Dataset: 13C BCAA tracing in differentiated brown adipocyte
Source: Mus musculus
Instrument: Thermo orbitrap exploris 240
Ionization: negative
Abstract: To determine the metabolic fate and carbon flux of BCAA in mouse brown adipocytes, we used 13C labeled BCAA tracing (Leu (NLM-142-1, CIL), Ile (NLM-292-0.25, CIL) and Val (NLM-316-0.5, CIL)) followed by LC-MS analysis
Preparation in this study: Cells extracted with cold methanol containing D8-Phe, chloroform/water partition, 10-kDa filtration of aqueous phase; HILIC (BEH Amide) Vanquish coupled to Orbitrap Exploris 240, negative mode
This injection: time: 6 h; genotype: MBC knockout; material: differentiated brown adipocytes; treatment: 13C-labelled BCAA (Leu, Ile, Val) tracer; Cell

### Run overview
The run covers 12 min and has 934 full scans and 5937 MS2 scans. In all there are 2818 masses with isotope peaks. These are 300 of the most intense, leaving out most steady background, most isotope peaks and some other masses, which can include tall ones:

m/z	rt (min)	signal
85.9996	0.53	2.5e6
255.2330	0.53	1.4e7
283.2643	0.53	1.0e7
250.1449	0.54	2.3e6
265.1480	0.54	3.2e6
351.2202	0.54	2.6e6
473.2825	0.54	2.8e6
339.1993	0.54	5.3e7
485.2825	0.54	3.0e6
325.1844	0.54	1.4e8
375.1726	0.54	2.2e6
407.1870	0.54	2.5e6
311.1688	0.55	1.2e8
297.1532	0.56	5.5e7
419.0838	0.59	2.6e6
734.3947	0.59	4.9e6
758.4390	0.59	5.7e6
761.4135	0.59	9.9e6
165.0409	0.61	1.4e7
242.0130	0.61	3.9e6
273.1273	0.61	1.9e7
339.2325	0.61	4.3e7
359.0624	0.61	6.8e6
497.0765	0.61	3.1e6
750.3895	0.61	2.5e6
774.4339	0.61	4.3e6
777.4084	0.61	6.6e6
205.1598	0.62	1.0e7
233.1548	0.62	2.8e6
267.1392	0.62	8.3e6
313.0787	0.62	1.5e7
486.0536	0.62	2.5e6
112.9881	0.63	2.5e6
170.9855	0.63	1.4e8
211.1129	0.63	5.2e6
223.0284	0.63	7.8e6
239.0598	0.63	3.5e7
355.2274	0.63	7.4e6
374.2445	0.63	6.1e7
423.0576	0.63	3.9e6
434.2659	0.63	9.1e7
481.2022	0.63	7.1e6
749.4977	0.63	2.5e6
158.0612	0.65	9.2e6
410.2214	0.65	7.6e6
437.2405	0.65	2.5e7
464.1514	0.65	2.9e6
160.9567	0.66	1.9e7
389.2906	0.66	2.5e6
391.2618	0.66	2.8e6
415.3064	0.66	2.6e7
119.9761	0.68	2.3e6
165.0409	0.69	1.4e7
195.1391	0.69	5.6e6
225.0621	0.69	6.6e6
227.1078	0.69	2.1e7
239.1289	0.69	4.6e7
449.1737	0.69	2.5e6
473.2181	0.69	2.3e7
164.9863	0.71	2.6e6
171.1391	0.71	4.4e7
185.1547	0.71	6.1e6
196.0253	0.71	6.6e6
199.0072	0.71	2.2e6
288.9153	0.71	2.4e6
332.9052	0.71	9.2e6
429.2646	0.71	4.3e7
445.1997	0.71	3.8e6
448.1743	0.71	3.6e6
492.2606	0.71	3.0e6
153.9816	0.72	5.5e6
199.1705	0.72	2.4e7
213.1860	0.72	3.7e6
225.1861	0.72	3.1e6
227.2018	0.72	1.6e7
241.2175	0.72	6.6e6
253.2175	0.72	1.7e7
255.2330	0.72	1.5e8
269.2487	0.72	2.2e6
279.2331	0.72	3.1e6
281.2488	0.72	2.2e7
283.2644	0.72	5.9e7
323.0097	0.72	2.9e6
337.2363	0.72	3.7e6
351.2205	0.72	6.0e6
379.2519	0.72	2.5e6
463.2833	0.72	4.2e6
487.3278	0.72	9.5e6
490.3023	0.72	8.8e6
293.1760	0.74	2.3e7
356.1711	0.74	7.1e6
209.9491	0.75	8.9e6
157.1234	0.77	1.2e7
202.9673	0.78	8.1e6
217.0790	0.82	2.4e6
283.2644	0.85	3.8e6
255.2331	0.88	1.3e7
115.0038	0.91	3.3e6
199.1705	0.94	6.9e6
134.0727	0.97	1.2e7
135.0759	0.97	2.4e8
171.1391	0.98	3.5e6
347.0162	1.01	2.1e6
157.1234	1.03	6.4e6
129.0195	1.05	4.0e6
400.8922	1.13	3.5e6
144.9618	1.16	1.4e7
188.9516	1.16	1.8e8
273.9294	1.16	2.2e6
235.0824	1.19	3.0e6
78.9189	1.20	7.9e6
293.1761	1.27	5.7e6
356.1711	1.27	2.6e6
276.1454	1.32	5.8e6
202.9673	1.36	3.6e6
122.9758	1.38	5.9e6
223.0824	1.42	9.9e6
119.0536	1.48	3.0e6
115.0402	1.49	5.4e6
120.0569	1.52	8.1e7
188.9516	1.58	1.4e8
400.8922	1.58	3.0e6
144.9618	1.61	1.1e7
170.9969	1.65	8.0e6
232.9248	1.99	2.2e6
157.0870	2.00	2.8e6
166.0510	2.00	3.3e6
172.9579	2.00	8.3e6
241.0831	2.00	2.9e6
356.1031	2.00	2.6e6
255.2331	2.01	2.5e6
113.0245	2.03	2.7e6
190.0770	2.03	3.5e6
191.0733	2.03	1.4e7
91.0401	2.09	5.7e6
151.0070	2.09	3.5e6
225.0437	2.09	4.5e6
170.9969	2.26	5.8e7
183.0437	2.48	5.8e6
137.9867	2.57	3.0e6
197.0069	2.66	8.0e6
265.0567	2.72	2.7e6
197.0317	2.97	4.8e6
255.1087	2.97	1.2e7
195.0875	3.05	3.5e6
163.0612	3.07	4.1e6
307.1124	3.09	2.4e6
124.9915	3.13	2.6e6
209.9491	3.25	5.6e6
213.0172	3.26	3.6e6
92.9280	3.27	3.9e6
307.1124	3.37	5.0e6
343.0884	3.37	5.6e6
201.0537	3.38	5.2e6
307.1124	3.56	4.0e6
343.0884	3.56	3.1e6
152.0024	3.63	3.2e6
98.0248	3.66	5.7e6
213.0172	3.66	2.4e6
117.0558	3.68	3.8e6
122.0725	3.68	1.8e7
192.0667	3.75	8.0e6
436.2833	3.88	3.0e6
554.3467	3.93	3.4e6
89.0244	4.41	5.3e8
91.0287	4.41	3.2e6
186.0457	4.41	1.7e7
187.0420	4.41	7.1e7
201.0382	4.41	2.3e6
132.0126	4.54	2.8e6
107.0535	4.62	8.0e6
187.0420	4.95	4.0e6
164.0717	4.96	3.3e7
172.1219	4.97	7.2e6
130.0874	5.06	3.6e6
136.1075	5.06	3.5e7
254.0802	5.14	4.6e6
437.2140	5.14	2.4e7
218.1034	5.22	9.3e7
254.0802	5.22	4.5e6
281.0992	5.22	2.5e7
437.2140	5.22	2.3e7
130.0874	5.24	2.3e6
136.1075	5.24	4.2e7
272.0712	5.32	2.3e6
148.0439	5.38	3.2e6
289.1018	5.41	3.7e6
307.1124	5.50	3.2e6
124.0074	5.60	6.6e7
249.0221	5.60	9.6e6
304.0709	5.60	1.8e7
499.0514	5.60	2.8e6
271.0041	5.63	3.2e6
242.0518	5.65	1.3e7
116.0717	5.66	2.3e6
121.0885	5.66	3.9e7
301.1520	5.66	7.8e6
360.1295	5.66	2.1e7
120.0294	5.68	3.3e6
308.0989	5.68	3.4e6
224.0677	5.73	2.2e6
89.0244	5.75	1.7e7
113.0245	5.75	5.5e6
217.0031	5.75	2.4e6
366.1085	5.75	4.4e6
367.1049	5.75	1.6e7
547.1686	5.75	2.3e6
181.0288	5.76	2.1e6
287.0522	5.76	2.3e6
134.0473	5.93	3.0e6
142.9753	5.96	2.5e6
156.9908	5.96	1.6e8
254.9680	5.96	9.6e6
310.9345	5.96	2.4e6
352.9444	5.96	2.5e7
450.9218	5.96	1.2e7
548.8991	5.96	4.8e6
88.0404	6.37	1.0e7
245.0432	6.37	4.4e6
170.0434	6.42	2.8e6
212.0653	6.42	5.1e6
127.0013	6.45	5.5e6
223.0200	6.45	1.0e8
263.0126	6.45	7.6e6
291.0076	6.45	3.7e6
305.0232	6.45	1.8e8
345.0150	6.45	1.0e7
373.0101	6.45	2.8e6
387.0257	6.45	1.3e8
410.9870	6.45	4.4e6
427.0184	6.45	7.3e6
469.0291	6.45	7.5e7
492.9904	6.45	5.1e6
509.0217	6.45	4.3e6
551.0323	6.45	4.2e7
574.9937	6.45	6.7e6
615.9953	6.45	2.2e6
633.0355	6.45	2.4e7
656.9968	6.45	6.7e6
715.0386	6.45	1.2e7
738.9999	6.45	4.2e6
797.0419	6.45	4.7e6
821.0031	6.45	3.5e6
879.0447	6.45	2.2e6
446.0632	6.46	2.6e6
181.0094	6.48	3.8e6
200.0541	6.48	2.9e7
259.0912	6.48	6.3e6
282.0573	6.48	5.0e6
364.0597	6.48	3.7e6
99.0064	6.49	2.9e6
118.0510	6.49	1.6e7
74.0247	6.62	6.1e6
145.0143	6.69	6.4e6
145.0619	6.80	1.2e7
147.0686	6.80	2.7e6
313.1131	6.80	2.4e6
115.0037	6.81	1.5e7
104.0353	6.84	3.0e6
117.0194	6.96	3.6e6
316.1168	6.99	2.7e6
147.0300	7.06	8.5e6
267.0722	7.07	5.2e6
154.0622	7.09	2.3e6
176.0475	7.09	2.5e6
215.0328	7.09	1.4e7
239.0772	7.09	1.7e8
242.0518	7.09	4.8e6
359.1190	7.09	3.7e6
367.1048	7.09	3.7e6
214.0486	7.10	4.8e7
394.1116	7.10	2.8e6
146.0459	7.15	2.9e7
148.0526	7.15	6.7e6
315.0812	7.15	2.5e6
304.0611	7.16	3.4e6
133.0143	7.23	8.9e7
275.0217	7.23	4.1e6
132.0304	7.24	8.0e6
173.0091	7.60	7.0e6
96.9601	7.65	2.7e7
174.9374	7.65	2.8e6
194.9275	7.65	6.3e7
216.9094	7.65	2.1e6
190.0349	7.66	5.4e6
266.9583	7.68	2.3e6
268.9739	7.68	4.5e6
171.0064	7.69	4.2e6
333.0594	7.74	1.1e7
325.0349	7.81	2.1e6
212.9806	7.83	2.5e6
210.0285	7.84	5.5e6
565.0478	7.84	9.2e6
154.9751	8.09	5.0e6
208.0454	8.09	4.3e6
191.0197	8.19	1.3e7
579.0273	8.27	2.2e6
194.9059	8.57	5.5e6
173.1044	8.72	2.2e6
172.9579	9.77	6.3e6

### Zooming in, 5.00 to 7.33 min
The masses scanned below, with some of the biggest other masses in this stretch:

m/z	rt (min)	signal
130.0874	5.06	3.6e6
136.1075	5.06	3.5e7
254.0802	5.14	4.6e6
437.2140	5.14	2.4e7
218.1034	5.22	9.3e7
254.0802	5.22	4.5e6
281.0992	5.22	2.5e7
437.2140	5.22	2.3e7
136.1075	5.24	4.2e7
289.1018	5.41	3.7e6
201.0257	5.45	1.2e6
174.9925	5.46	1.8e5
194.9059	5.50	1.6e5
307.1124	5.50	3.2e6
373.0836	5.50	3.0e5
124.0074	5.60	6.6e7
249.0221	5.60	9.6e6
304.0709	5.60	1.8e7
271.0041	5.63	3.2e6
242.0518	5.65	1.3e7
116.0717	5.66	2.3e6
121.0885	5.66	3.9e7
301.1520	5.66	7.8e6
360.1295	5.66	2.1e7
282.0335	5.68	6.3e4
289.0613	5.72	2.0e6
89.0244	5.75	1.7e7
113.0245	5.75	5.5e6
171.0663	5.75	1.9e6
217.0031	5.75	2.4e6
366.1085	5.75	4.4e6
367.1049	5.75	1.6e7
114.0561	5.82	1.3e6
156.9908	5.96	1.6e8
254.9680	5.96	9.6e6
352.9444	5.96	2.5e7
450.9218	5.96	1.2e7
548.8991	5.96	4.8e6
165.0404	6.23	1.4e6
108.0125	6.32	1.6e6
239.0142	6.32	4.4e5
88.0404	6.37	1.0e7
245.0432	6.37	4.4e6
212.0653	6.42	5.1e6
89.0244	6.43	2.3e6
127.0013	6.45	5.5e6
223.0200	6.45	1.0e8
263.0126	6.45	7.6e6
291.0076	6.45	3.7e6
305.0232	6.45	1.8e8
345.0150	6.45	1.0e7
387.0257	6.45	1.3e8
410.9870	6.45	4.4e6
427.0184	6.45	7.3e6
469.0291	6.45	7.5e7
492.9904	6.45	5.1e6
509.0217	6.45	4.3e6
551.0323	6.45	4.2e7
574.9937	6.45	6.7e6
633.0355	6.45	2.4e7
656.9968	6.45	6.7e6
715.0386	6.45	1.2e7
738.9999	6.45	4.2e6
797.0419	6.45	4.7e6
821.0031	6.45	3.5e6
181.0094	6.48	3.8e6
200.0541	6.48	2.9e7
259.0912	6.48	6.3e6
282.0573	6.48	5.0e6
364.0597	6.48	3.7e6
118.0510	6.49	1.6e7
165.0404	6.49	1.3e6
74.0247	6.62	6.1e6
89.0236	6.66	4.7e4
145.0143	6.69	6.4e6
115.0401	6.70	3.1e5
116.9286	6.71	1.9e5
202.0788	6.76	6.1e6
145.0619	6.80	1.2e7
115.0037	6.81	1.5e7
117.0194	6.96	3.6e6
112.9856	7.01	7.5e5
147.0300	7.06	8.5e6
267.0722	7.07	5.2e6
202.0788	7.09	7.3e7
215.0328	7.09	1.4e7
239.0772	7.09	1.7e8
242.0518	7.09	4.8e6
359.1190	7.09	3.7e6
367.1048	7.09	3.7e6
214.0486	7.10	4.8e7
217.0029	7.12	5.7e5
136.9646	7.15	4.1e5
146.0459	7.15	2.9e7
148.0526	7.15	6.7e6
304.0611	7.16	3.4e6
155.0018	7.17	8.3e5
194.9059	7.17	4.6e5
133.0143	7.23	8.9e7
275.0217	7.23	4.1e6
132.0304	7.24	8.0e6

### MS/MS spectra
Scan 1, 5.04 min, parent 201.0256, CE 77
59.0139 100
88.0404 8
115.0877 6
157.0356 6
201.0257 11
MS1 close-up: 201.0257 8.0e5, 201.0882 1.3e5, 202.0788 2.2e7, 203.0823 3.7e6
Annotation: Formula candidates: C5H13O4S2- 0.09. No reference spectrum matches.

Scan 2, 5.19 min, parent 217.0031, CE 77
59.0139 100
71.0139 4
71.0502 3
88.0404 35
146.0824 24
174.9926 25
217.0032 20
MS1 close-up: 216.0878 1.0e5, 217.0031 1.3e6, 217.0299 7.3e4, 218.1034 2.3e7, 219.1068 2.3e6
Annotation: Neutral losses: C2H2O to 174.9926. Low-mass fragments fit 59.0139 C2H3O2-. No confident formula. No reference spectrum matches.

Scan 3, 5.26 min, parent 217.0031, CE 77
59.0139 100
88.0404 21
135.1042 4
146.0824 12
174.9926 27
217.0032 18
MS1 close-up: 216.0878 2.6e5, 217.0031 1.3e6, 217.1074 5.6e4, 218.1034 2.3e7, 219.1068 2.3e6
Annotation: Neutral losses: C2H2O to 174.9926. Low-mass fragments fit 59.0139 C2H3O2-. No confident formula. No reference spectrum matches.

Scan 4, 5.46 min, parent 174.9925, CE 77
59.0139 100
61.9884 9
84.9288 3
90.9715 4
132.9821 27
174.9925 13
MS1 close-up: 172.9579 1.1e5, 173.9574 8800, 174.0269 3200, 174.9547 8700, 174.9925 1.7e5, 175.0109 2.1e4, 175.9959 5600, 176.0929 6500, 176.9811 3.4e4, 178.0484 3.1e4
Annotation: Neutral losses: C2H2O to 132.9821. Low-mass fragments fit 59.0139 C2H3O2-. No confident formula. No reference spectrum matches.

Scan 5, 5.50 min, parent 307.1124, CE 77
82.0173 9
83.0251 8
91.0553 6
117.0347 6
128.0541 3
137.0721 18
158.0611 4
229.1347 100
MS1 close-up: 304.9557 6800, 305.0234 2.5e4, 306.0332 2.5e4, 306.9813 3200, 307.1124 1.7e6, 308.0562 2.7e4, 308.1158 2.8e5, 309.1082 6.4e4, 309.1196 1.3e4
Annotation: Likely benzylpenilloic acid, CC1(C)SC(CNC(=O)Cc2ccccc2)NC1C(=O)O (C15H20N2O3S, [M-H]-). Estimated probability 0.73.
Chance of each structure for C15H20N2O3S [M-H]-: benzylpenilloic acid, CC1(C)SC(CNC(=O)Cc2ccccc2)NC1C(=O)O: 73%; something else: 27%
Assigned peaks: 229.1347 C14H17N2O- (CH2O2S lost); 137.0721 C7H9N2O- (C8H10O2S lost); 117.0347 C8H5O- from *C(=O)Cc1ccccc1; 91.0553 C7H7- from *Cc1ccccc1; 83.0251 C3H3N2O-

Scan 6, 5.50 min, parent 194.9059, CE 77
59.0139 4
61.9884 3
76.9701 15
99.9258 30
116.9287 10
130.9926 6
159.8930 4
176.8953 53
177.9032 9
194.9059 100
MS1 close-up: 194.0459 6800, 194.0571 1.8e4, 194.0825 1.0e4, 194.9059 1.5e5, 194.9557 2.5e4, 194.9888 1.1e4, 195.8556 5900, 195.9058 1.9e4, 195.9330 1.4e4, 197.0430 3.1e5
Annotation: Reads as inorganic or metal-containing ion. Estimated probability 0.80.

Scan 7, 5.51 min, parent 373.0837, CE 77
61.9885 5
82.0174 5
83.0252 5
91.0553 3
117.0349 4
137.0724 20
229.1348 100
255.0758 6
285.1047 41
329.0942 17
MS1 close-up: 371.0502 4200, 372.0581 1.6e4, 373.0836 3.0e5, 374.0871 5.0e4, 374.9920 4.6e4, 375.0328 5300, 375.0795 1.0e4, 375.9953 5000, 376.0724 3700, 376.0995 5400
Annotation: Likely formula C16H20N2O5S ([M+Na-2H]-, ion C16H18N2NaO5S-). Another ion of the same compound would help confirm this. Estimated probability 0.88.
Assigned peaks: 329.0942 C15H18N2NaO3S- (CO2 lost); 285.1047 C14H18N2NaOS- (C2O4 lost); 255.0758 C12H12N2NaO3- (C4H6O2S lost); 229.1348 C14H17N2O- (C2HNaO4S lost); 137.0724 C7H9N2O-; 117.0349 C8H5O-; 83.0252 C3H3N2O-

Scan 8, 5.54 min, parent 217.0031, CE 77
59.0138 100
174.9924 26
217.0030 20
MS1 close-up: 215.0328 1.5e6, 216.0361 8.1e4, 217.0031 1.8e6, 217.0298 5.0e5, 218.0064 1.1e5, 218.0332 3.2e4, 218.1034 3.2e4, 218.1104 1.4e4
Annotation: Neutral losses: C2H2O to 174.9924. Low-mass fragments fit 59.0138 C2H3O2-. Formula candidates: C4H11O6P2- 0.08. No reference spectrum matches.

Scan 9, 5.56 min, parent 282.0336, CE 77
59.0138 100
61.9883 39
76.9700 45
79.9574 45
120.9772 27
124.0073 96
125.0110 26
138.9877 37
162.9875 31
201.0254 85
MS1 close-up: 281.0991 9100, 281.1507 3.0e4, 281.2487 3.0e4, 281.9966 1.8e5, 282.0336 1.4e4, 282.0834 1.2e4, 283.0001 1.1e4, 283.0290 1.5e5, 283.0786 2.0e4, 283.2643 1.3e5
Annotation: Low-mass fragments fit 59.0138 C2H3O2-. No confident formula. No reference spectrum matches. The spectrum may be mixed.

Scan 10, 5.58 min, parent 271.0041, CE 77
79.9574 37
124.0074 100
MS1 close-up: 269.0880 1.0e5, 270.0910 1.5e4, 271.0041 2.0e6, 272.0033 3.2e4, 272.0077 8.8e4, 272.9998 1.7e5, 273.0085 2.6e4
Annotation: Tentative composition C4H12N2NaO6S2-. Another ion of the same compound would help confirm this. Estimated probability 0.82.
Assigned peaks: 124.0074 C2H6NO3S- (C2H6NNaO3S lost)

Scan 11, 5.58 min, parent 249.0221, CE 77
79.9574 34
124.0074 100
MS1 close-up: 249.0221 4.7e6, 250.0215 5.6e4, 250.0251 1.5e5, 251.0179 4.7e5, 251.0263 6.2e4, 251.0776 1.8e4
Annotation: Tentative composition C4H13N2O6S2-. Estimated probability 0.84.
Assigned peaks: 124.0074 C2H6NO3S- (C2H7NO3S lost)

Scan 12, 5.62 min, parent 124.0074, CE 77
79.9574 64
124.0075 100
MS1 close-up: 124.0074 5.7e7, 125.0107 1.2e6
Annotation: [M-H]- of C2H7NO3S: Taurine, NCCS(=O)(=O)O. Estimated probability 0.97.
Chance of each structure for C2H7NO3S [M-H]-: Taurine, NCCS(=O)(=O)O: 97%; something else: 3%

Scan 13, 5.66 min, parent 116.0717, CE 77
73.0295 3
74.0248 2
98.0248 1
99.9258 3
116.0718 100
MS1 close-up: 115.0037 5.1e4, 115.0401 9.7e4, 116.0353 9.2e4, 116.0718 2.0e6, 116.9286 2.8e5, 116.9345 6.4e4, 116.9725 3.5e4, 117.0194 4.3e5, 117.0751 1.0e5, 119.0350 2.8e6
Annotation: Likely formula C5H11NO2 ([M-H]-, ion C5H10NO2-). Estimated probability 0.98.
Chance of each structure for C5H11NO2 [M-H]-: VALINE, CC(C)C(N)C(=O)O: 10%; something else: 90%
Assigned peaks: 116.0718 C5H10NO2- (precursor); 74.0248 C2H4NO2- (C3H6 lost); 73.0295 C3H5O2- (C2H5N lost)

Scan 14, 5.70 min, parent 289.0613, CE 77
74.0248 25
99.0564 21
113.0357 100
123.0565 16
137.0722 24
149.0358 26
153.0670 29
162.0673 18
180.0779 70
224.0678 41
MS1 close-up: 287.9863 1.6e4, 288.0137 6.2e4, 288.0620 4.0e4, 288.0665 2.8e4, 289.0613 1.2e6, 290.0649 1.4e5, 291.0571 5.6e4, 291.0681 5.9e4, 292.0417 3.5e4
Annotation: The ion is C9H13N4O5S-. Estimated probability 0.99.
Assigned peaks: 224.0678 C9H10N3O4- (H3NOS lost); 180.0779 C8H10N3O2- (CH3NO3S lost); 162.0673 C8H8N3O- (CH5NO4S lost); 153.0670 C7H9N2O2- (C2H4N2O3S lost); 149.0358 C7H5N2O2- (C2H8N2O3S lost); 137.0722 C7H9N2O- (C2H4N2O4S lost); 123.0565 C6H7N2O- (C3H6N2O4S lost); 113.0357 C4H5N2O2- (C5H8N2O3S lost); 99.0564 C4H7N2O- (C5H6N2O4S lost); 74.0248 C2H4NO2-

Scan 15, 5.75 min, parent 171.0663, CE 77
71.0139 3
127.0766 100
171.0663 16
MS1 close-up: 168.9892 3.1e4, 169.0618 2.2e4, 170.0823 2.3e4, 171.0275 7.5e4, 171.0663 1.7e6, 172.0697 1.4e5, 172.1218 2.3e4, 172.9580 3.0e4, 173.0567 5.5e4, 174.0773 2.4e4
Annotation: Likely formula C8H12O4 ([M-H]-, ion C8H11O4-). Estimated probability 0.99.
Assigned peaks: 171.0663 C8H11O4- (precursor); 127.0766 C7H11O2- (CO2 lost)

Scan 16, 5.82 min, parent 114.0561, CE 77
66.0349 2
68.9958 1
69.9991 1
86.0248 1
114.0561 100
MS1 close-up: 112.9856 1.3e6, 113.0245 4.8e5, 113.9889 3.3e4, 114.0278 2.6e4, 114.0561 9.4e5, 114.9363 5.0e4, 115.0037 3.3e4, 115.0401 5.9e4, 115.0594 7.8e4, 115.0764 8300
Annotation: Likely formula C5H9NO2 ([M-H]-, ion C5H8NO2-). Estimated probability 0.89.
Chance of each structure for C5H9NO2 [M-H]-: Pleurocybellaziridin, CC1(C)NC1C(=O)O: 18%; N-Allylglycine, C=CCNCC(=O)O: 5%; something else: 77%
Assigned peaks: 114.0561 C5H8NO2- (precursor); 86.0248 C3H4NO2- (C2H4 lost); 66.0349 C4H4N- (CH4O2 lost)

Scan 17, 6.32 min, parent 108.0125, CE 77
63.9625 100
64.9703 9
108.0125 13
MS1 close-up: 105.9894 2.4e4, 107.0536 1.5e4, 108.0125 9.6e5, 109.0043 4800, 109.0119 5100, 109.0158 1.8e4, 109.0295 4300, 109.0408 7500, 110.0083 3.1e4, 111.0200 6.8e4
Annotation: Likely Hypotaurine, NCCS(=O)O (C2H7NO2S, [M-H]-). Estimated probability 0.72.
Chance of each structure for C2H7NO2S [M-H]-: Hypotaurine, NCCS(=O)O: 72%; [methyl(sulfino)amino]methane, CN(C)S(=O)O: 13%; CCN[SH](=O)=O: 3%; something else: 12%
Assigned peaks: 108.0125 C2H6NO2S- (precursor); 64.9703 HO2S- (C2H5N lost)

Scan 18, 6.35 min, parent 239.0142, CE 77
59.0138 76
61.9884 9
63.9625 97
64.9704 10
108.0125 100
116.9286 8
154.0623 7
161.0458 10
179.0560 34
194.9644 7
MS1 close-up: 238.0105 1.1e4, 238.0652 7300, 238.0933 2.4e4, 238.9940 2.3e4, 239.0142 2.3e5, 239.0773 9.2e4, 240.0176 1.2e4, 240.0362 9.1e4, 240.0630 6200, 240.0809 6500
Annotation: Elutes with scan 17, and together they fit one molecule, C2H7NO2S, as [M-H]- there and [2M+Na-2H]- here. Without that clue: Low-mass fragments fit 59.0138 C2H3O2-. No confident formula. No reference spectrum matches.

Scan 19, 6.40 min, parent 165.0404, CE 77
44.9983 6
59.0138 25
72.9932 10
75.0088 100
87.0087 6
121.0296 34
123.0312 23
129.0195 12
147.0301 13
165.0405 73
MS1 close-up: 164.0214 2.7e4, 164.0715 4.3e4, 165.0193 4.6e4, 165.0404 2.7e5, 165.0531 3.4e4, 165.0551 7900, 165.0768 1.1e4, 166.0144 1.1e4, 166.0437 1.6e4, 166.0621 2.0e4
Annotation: The ion is C5H9O6-. Estimated probability 1.00.
Assigned peaks: 165.0405 C5H9O6- (precursor); 147.0301 C5H7O5- (H2O lost); 129.0195 C5H5O4- (2 H2O lost); 87.0087 C3H3O3- (C2H6O3 lost); 75.0088 C2H3O3- (C3H6O3 lost); 72.9932 C2HO3- (C3H8O3 lost); 59.0138 C2H3O2- (C3H6O4 lost); 44.9983 CHO2- (C4H8O4 lost)

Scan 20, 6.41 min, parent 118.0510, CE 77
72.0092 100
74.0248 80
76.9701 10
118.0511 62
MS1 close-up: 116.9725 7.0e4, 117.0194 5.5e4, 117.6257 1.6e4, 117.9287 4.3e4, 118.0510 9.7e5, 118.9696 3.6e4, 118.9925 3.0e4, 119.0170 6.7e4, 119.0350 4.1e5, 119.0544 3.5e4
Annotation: The ion is C4H8NO3-. Estimated probability 1.00.
Assigned peaks: 118.0511 C4H8NO3- (precursor); 74.0248 C2H4NO2- (C2H4O lost); 72.0092 C2H2NO2- (C2H6O lost)

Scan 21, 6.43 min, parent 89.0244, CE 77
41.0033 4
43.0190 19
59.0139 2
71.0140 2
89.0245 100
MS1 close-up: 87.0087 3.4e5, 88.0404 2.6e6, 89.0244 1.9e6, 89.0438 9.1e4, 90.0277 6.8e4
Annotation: The ion is C3H5O3-. Estimated probability 1.00.
Assigned peaks: 89.0245 C3H5O3- (precursor); 71.0140 C3H3O2- (H2O lost); 59.0139 C2H3O2- (CH2O lost); 43.0190 C2H3O- (CH2O2 lost); 41.0033 C2HO- (CH4O2 lost)

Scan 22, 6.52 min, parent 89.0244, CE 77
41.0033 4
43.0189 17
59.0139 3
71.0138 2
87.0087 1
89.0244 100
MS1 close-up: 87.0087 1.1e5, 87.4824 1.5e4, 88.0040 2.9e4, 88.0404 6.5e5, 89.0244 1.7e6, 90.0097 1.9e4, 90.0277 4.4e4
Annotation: The ion is C3H5O3-. Estimated probability 1.00.
Assigned peaks: 89.0244 C3H5O3- (precursor); 71.0138 C3H3O2- (H2O lost); 59.0139 C2H3O2- (CH2O lost); 43.0189 C2H3O- (CH2O2 lost); 41.0033 C2HO- (CH4O2 lost)

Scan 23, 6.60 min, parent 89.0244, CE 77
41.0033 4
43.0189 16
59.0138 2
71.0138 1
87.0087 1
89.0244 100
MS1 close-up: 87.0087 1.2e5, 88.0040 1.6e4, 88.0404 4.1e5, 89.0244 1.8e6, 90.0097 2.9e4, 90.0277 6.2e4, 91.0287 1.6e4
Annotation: The ion is C3H5O3-. Estimated probability 1.00.
Assigned peaks: 89.0244 C3H5O3- (precursor); 71.0138 C3H3O2- (H2O lost); 59.0138 C2H3O2- (CH2O lost); 43.0189 C2H3O- (CH2O2 lost); 41.0033 C2HO- (CH4O2 lost)

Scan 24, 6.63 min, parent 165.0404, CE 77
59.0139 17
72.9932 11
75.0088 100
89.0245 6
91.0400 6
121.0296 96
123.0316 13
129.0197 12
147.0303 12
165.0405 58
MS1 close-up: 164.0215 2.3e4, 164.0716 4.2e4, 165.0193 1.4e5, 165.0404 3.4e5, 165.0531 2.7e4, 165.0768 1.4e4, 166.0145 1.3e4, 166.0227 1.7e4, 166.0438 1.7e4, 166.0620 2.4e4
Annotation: The ion is C5H9O6-. Estimated probability 1.00.
Assigned peaks: 165.0405 C5H9O6- (precursor); 147.0303 C5H7O5- (H2O lost); 129.0197 C5H5O4- (2 H2O lost); 91.0400 C3H7O3- (C2H2O3 lost); 89.0245 C3H5O3- (C2H4O3 lost); 75.0088 C2H3O3- (C3H6O3 lost); 72.9932 C2HO3- (C3H8O3 lost); 59.0139 C2H3O2- (C3H6O4 lost)

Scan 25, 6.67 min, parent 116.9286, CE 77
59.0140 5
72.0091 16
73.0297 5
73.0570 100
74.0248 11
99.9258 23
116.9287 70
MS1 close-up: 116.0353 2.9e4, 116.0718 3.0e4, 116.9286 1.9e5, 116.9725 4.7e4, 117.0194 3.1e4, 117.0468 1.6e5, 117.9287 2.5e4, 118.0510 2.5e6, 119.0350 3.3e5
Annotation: No confident formula. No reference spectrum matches. The spectrum may be mixed.

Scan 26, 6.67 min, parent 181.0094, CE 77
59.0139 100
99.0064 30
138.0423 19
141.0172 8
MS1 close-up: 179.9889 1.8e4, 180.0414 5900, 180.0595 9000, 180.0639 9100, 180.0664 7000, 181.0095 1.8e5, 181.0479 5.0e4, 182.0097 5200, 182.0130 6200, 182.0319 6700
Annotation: Likely salt cluster ion: C4H7O5Na2-. Estimated probability 0.97.

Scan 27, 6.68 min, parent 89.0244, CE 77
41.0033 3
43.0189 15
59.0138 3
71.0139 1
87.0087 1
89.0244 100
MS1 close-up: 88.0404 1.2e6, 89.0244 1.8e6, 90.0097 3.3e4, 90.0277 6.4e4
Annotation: The ion is C3H5O3-. Estimated probability 1.00.
Assigned peaks: 89.0244 C3H5O3- (precursor); 71.0139 C3H3O2- (H2O lost); 59.0138 C2H3O2- (CH2O lost); 43.0189 C2H3O- (CH2O2 lost); 41.0033 C2HO- (CH4O2 lost)

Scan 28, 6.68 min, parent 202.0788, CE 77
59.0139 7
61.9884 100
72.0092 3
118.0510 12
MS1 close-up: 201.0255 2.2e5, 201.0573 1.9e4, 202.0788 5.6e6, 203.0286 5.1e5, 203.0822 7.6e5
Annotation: No confident formula. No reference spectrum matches.

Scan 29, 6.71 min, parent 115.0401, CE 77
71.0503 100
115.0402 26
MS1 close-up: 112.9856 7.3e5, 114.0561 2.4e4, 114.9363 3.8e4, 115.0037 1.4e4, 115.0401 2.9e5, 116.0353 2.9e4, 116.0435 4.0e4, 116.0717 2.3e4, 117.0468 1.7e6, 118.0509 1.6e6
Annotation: Likely formula C5H8O3 ([M-H]-, ion C5H7O3-). Estimated probability 0.99.
Chance of each structure for C5H8O3 [M-H]-: 3-Oxopentanoic acid, CCC(=O)CC(=O)O: 29%; 5-oxopentanoate, O=CCCCC(=O)O: 7%; 4-hydroxypent-2-enoic acid, CC(O)C=CC(=O)O: 6%; something else: 58%
Assigned peaks: 115.0402 C5H7O3- (precursor); 71.0503 C4H7O- (CO2 lost)

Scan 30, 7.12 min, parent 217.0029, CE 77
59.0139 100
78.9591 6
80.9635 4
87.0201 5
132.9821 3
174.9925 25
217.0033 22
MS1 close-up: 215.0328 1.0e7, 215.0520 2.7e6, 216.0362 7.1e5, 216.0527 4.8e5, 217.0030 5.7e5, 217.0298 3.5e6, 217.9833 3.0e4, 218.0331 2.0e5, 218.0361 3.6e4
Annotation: Low-mass fragments fit 59.0139 C2H3O2-. No confident formula. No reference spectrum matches. The spectrum may be mixed.

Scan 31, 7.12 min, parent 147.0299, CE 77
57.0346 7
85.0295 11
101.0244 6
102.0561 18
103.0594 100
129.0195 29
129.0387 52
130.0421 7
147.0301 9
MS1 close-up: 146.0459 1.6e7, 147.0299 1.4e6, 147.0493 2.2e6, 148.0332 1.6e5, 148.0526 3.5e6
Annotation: The ion is C5H7O5-. Much of the strong signal is not assigned to this ion. The spectrum may be mixed.

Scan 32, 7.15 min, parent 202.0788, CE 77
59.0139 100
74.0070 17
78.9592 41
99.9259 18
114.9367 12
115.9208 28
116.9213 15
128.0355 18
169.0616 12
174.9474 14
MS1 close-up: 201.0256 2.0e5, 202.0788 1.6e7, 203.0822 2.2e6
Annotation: No confident formula. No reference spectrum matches.

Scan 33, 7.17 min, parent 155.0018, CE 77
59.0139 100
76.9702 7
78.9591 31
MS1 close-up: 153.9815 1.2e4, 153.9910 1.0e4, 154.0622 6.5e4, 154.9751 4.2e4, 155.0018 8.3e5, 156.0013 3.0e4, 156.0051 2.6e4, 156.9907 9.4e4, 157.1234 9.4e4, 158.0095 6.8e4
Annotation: Reads as inorganic or metal-containing ion. Estimated probability 0.80.

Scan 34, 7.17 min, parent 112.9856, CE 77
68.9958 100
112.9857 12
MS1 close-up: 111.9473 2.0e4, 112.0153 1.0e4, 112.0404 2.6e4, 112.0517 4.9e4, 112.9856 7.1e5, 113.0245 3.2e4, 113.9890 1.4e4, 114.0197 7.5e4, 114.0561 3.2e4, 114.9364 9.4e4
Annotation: Likely Trifluoroacetic acid, O=C(O)C(F)(F)F (C2HF3O2, [M-H]-). Estimated probability 0.82.
Chance of each structure for C2HF3O2 [M-H]-: Trifluoroacetic acid, O=C(O)C(F)(F)F: 82%; something else: 18%
Assigned peaks: 112.9857 C2F3O2- (precursor); 68.9958 CF3- (CO2 lost)

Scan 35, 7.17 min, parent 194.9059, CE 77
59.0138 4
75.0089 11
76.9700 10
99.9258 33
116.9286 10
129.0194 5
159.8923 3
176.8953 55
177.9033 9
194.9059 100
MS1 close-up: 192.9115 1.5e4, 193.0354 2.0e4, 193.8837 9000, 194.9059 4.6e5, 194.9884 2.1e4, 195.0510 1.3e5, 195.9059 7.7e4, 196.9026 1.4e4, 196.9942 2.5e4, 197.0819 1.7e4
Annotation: Reads as inorganic or metal-containing ion. Estimated probability 0.80.

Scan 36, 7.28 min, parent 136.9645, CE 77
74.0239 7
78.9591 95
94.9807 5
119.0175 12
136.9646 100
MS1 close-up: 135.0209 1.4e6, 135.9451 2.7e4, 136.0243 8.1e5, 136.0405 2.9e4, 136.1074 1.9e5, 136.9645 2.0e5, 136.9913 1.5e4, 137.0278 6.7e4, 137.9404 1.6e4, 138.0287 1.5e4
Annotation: Formula candidates: C3H2ClO4- 0.18. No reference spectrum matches.

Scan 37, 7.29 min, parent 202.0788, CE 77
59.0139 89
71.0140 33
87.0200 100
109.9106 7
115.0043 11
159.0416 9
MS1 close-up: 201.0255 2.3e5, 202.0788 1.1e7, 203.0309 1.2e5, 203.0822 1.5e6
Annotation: No confident formula. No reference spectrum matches.

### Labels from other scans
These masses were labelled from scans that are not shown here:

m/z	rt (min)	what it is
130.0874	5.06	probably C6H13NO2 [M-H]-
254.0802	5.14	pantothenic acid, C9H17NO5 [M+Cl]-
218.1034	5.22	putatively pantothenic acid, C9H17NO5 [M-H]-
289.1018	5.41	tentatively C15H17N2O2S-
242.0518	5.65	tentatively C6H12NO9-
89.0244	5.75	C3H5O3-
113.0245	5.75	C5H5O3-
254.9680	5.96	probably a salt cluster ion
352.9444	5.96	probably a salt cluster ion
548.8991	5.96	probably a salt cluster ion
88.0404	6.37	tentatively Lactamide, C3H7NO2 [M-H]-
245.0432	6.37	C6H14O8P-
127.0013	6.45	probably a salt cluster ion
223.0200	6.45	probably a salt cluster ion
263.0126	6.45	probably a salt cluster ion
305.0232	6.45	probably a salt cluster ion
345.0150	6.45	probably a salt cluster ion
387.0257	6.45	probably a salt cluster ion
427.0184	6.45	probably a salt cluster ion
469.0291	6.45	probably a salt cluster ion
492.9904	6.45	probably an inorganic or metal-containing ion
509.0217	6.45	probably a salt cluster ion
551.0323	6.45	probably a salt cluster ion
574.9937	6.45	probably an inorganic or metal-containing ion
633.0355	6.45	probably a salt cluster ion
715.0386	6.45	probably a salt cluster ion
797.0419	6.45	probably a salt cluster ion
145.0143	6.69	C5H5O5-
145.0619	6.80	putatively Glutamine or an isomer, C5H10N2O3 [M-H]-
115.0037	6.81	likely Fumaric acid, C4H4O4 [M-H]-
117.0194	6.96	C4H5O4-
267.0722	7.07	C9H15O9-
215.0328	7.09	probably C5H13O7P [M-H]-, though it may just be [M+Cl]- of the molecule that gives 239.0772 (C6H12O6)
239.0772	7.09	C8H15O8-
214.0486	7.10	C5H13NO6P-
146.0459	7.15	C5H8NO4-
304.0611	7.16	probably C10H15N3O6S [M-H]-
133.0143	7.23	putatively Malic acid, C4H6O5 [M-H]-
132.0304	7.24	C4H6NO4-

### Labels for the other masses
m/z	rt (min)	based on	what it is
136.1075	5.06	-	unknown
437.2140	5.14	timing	probably [2M-H]- of the molecule that gives 254.0802 (pantothenic acid)
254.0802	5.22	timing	probably [M+Cl]- of the molecule that gives 218.1034 (putatively pantothenic acid)
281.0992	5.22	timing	probably [M+NO3]- of the molecule that gives 218.1034 (putatively pantothenic acid)
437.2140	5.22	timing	probably [2M-H]- of the molecule that gives 218.1034 (putatively pantothenic acid)
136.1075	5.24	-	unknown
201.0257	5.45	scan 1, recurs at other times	unknown (perhaps background, or a peak's tail)
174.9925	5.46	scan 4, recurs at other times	unknown (perhaps background, or a peak's tail)
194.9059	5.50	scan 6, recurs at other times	probably an inorganic or metal-containing ion (perhaps background, or a peak's tail)
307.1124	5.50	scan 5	likely benzylpenilloic acid, C15H20N2O3S [M-H]-
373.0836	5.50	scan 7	probably C16H20N2O5S [M+Na-2H]-
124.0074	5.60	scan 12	Taurine, C2H7NO3S [M-H]-
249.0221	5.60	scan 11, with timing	probably [2M-H]- of the molecule that gives 124.0074 (Taurine)
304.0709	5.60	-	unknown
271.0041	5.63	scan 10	tentatively C4H12N2NaO6S2-
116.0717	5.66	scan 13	probably C5H11NO2 [M-H]-
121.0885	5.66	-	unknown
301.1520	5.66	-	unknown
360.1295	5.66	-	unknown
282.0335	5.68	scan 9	unknown
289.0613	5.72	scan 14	C9H13N4O5S-
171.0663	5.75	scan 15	probably C8H12O4 [M-H]-
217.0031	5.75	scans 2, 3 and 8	unknown
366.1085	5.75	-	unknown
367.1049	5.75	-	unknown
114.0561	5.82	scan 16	probably C5H9NO2 [M-H]-
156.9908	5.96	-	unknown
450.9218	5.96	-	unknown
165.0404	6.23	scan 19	C5H9O6-
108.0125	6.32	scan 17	likely Hypotaurine, C2H7NO2S [M-H]-
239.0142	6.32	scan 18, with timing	probably [2M+Na-2H]- of the molecule that gives 108.0125 (likely Hypotaurine)
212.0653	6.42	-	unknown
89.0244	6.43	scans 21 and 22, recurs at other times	C3H5O3- (perhaps background, or a peak's tail)
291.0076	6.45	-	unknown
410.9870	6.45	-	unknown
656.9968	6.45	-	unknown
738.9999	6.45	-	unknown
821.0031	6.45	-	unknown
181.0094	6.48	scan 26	probably a salt cluster ion
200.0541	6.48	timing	probably [M-H+CH3COONa]- of the molecule that gives 118.0510 (C4H9NO3)
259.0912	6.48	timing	probably [2M+Na-2H]- of the molecule that gives 118.0510 (C4H9NO3)
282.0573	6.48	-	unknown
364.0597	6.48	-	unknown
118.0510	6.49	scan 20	C4H8NO3-, which with 200.0541 and 259.0912 fits [M-H]- of C4H9NO3
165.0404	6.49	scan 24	C5H9O6-
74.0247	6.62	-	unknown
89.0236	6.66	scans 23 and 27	C3H5O3-
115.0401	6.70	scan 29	probably C5H8O3 [M-H]-
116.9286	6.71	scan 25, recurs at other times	unknown (perhaps background, or a peak's tail)
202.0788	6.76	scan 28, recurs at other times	unknown (perhaps background, or a peak's tail)
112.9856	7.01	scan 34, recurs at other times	likely Trifluoroacetic acid, C2HF3O2 [M-H]-, usually a lab contaminant (perhaps background, or a peak's tail)
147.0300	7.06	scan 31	probably C5H7O5- (the spectrum may be mixed)
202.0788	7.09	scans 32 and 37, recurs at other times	unknown (perhaps background, or a peak's tail)
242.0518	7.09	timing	probably [M+NO3]- of the molecule that gives 239.0772 (C6H12O6)
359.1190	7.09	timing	probably [2M-H]- of the molecule that gives 239.0772 (C6H12O6)
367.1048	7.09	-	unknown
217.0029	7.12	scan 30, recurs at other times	unknown (perhaps background, or a peak's tail)
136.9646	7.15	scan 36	unknown
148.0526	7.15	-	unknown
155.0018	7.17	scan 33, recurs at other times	probably an inorganic or metal-containing ion (perhaps background, or a peak's tail)
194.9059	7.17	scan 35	probably an inorganic or metal-containing ion
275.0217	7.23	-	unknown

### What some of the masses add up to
- At 5.14 min, 2 masses probably come from one molecule, pantothenic acid (C9H17NO5): 254.0802 [M+Cl]- and 437.2140 [2M-H]-.
- At 5.22 min, 4 masses probably come from one molecule, putatively pantothenic acid (C9H17NO5): 218.1034 [M-H]-, 254.0802 [M+Cl]-, 281.0992 [M+NO3]- and 437.2140 [2M-H]-.
- At 5.60 min, 2 masses probably come from one molecule, Taurine (C2H7NO3S): 124.0074 [M-H]- and 249.0221 [2M-H]-.
- At 6.32 min, 2 masses probably come from one molecule, likely Hypotaurine (C2H7NO2S): 108.0125 [M-H]- and 239.0142 [2M+Na-2H]-.
- At 6.49 min, 3 masses probably come from one molecule, C4H9NO3: 118.0510 [M-H]-, 200.0541 [M-H+CH3COONa]- and 259.0912 [2M+Na-2H]-.
- At 7.09 min, 3 masses probably come from one molecule, C6H12O6: 239.0772 [M+CH3COO]-, 242.0518 [M+NO3]- and 359.1190 [2M-H]-.